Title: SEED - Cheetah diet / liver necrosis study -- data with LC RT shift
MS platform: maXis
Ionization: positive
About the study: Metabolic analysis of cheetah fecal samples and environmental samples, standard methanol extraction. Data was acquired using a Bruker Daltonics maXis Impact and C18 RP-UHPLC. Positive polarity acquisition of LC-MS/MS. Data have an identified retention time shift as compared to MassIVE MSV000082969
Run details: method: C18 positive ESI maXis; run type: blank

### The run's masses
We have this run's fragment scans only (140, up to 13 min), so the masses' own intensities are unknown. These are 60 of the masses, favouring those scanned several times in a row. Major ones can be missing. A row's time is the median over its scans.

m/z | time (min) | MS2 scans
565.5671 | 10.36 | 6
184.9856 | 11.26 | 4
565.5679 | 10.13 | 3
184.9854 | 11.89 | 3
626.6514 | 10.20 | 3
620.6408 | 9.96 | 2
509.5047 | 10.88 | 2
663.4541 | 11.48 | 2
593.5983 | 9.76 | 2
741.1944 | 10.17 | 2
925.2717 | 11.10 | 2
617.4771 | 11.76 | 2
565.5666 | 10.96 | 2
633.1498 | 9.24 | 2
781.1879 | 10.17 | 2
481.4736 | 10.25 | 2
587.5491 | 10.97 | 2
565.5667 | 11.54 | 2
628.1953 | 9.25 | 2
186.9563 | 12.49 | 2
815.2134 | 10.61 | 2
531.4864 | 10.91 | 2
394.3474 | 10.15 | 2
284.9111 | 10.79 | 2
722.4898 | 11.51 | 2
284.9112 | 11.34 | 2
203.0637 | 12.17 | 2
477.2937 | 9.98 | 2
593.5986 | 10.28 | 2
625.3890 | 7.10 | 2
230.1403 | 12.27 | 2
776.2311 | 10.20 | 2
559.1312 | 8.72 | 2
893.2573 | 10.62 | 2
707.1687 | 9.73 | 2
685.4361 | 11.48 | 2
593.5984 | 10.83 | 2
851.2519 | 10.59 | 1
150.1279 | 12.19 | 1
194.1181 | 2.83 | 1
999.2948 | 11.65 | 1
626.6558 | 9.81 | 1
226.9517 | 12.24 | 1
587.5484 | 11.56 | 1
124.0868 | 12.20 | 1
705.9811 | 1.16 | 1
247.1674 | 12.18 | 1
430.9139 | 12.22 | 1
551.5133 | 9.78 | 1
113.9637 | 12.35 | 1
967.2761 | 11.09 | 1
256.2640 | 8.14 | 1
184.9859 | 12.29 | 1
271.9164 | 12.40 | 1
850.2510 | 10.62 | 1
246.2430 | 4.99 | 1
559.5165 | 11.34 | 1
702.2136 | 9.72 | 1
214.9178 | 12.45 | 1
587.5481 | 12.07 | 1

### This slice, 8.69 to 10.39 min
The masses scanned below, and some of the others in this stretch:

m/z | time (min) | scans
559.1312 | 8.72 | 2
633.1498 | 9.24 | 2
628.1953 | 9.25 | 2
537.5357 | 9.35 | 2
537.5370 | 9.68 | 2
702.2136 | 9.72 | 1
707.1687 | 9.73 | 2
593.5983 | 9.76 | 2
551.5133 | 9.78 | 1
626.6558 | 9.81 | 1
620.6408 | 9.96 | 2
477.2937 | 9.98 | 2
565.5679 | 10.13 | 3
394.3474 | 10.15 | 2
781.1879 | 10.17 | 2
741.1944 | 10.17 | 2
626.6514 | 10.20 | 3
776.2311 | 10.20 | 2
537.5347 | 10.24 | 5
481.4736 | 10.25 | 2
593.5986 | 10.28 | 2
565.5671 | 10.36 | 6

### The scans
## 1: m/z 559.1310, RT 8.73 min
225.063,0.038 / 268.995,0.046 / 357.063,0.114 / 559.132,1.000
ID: Likely siloxane background ion. This scan alone may not settle the call. Confidence 0.93.

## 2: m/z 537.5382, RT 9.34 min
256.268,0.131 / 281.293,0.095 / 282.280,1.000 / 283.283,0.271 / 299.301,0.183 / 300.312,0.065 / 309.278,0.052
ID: Best ion formula, uncertain: C34H69N2O2+. This scan alone may not settle the call. Confidence 0.63.
Ranked candidates for C34H68N2O2 [M+H]+:
N-[2-(hexadecanoylamino)ethyl]hexadecanamide, CCCCCCCCCCCCCCCC(=O)NCCNC(=O)CCCCCCCCCCCCCCC: 38%
none of these: 62%

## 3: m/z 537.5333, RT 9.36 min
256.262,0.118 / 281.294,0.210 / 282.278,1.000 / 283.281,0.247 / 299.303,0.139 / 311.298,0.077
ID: Tentatively N-[2-(hexadecanoylamino)ethyl]hexadecanamide, CCCCCCCCCCCCCCCC(=O)NCCNC(=O)CCCCCCCCCCCCCCC or a related isomer (C34H68N2O2, [M+H]+). This scan alone may not settle the call. Confidence 0.56.

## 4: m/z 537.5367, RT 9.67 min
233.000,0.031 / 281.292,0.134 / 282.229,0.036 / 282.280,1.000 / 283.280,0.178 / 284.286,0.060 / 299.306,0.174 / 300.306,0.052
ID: Tentatively N-[2-(hexadecanoylamino)ethyl]hexadecanamide, CCCCCCCCCCCCCCCC(=O)NCCNC(=O)CCCCCCCCCCCCCCC or a related isomer (C34H68N2O2, [M+H]+). This scan alone may not settle the call. Confidence 0.53.

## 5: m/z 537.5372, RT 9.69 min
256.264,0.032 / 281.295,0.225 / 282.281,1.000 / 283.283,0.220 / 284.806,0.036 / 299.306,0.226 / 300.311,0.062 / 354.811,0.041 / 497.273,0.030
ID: Composition C34H69N2O2+; not identified further. This scan alone may not settle the call.

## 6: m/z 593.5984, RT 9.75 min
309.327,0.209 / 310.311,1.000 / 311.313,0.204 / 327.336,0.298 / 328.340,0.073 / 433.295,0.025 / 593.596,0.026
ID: Likely CCCCCCCCCCCCCCCCCC(=O)NCCNC(=O)CCCCCCCCCCCCCCCCC or a close isomer (C38H76N2O2, [M+H]+). Confidence 0.75. Likely class: Fatty Acyls.

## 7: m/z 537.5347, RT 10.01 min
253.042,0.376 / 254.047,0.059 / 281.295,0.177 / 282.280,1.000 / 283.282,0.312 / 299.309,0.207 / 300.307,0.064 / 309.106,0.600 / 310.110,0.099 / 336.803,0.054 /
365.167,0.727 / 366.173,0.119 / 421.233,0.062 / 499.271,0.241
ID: Likely N-[2-(hexadecanoylamino)ethyl]hexadecanamide, CCCCCCCCCCCCCCCC(=O)NCCNC(=O)CCCCCCCCCCCCCCC or a close isomer (C34H68N2O2, [M+H]+). Some main peaks are unassigned, so the spectrum may be mixed.

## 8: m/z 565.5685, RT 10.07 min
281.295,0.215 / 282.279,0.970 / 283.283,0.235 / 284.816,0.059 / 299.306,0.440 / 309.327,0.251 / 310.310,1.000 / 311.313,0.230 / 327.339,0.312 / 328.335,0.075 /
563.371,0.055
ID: Likely N-[2-(hexadecanoylamino)ethyl]octadecanamide, CCCCCCCCCCCCCCCCCC(=O)NCCNC(=O)CCCCCCCCCCCCCCC or a close isomer (C36H72N2O2, [M+H]+). Confidence 0.73.

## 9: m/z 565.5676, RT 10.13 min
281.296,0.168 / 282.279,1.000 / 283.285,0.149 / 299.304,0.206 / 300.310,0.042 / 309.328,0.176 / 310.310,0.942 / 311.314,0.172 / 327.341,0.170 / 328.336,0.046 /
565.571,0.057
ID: Likely N-[2-(hexadecanoylamino)ethyl]octadecanamide, CCCCCCCCCCCCCCCCCC(=O)NCCNC(=O)CCCCCCCCCCCCCCC or a close isomer (C36H72N2O2, [M+H]+). Confidence 0.73.

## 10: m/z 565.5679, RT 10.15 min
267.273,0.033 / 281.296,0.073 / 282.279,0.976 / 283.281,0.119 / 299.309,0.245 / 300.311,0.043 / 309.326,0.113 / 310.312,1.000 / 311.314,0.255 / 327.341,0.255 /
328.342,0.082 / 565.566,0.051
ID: Likely N-[2-(hexadecanoylamino)ethyl]octadecanamide, CCCCCCCCCCCCCCCCCC(=O)NCCNC(=O)CCCCCCCCCCCCCCC or a close isomer (C36H72N2O2, [M+H]+). Confidence 0.73.

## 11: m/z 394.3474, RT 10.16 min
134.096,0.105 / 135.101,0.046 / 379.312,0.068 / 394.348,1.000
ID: Composition C28H44N+; not identified further. This scan alone may not settle the call.

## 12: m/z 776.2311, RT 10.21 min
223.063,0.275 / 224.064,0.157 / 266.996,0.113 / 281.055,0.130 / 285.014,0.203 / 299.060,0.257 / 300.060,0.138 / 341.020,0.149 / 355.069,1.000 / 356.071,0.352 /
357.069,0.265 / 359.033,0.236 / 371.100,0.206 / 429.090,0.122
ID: Likely siloxane background ion. Confidence 0.95.

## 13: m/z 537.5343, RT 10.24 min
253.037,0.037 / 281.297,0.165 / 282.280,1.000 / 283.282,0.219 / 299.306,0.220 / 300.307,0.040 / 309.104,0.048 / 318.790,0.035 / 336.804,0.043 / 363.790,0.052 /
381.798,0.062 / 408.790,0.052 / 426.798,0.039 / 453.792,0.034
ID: Tentatively N-[2-(hexadecanoylamino)ethyl]hexadecanamide, CCCCCCCCCCCCCCCC(=O)NCCNC(=O)CCCCCCCCCCCCCCC or a related isomer (C34H68N2O2, [M+H]+). Confidence 0.65.

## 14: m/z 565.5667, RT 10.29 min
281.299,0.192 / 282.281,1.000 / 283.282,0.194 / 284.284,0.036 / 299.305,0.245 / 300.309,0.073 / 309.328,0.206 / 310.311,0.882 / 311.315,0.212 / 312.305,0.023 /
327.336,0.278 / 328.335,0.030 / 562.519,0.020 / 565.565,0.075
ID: Best ion formula, uncertain: C36H73N2O2+. The call may need more than this one scan. Confidence 0.83.
Ranked candidates for C36H72N2O2 [M+H]+:
N-[2-(hexadecanoylamino)ethyl]octadecanamide, CCCCCCCCCCCCCCCCCC(=O)NCCNC(=O)CCCCCCCCCCCCCCC: 11%
CCCCCCCCCCCCCCCC(=O)NCCN(CC)C(=O)CCCCCCCCCCCCCCC (in silico): 5%
none of these: 84%

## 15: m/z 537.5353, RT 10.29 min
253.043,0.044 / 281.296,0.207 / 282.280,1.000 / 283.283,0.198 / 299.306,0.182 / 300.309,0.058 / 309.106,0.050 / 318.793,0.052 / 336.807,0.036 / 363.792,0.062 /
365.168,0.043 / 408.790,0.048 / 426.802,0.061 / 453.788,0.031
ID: Tentatively N-[2-(hexadecanoylamino)ethyl]hexadecanamide, CCCCCCCCCCCCCCCC(=O)NCCNC(=O)CCCCCCCCCCCCCCC or a related isomer (C34H68N2O2, [M+H]+). Confidence 0.64. Likely class: Fatty Acyls.

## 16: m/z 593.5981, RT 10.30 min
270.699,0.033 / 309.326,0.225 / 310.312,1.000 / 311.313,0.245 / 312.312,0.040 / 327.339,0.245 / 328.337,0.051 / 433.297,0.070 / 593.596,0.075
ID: Likely CCCCCCCCCCCCCCCCCC(=O)NCCNC(=O)CCCCCCCCCCCCCCCCC or a close isomer (C38H76N2O2, [M+H]+). Confidence 0.75.

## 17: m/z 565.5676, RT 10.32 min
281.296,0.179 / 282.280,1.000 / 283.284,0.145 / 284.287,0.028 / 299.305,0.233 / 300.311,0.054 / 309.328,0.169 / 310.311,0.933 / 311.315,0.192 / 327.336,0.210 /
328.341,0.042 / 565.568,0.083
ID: Likely N-[2-(hexadecanoylamino)ethyl]octadecanamide, CCCCCCCCCCCCCCCCCC(=O)NCCNC(=O)CCCCCCCCCCCCCCC or a close isomer (C36H72N2O2, [M+H]+). Confidence 0.73. Likely class: Fatty Acyls.

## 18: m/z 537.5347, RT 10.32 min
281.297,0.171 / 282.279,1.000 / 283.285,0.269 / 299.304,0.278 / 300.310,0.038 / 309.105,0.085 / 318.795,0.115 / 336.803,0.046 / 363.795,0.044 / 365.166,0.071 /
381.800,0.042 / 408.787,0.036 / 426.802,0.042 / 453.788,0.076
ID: Tentatively N-[2-(hexadecanoylamino)ethyl]hexadecanamide, CCCCCCCCCCCCCCCC(=O)NCCNC(=O)CCCCCCCCCCCCCCC or a related isomer (C34H68N2O2, [M+H]+). Confidence 0.65. Likely class: Fatty Acyls.

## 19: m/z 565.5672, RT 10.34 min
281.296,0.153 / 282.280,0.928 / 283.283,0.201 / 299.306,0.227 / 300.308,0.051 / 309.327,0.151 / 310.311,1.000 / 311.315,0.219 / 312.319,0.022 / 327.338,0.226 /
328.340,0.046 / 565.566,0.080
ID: Likely N-[2-(hexadecanoylamino)ethyl]octadecanamide, CCCCCCCCCCCCCCCCCC(=O)NCCNC(=O)CCCCCCCCCCCCCCC or a close isomer (C36H72N2O2, [M+H]+). Confidence 0.73.

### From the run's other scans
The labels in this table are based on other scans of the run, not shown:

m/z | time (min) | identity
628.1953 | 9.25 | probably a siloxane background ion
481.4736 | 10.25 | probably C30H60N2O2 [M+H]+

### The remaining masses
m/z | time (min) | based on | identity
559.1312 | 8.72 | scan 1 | probably a siloxane background ion
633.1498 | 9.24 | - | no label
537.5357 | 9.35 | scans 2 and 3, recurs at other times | tentatively N-[2-(hexadecanoylamino)ethyl]hexadecanamide or an isomer, C34H68N2O2 [M+H]+, usually a lab contaminant (perhaps background, or a peak's tail)
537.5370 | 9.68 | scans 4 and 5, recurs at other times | tentatively N-[2-(hexadecanoylamino)ethyl]hexadecanamide or an isomer, C34H68N2O2 [M+H]+, usually a lab contaminant (perhaps background, or a peak's tail)
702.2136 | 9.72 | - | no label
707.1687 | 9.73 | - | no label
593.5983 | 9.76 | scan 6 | likely CCCCCCCCCCCCCCCCCC(=O)NCCNC(=O)CCCCCCCCCCCCCCCCC or an isomer, C38H76N2O2 [M+H]+, usually a lab contaminant
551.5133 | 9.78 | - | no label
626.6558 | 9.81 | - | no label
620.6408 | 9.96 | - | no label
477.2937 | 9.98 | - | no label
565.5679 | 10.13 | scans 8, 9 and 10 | likely N-[2-(hexadecanoylamino)ethyl]octadecanamide or an isomer, C36H72N2O2 [M+H]+, usually a lab contaminant
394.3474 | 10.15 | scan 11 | probably C28H44N+
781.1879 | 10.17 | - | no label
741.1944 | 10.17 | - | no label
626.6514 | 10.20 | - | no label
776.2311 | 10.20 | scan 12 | probably a siloxane background ion
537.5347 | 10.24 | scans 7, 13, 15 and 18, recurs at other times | likely N-[2-(hexadecanoylamino)ethyl]hexadecanamide or an isomer, C34H68N2O2 [M+H]+ (the spectrum may be mixed), usually a lab contaminant (perhaps background, or a peak's tail)
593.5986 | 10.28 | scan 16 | likely CCCCCCCCCCCCCCCCCC(=O)NCCNC(=O)CCCCCCCCCCCCCCCCC or an isomer, C38H76N2O2 [M+H]+, usually a lab contaminant
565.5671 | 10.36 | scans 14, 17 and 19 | likely N-[2-(hexadecanoylamino)ethyl]octadecanamide or an isomer, C36H72N2O2 [M+H]+, usually a lab contaminant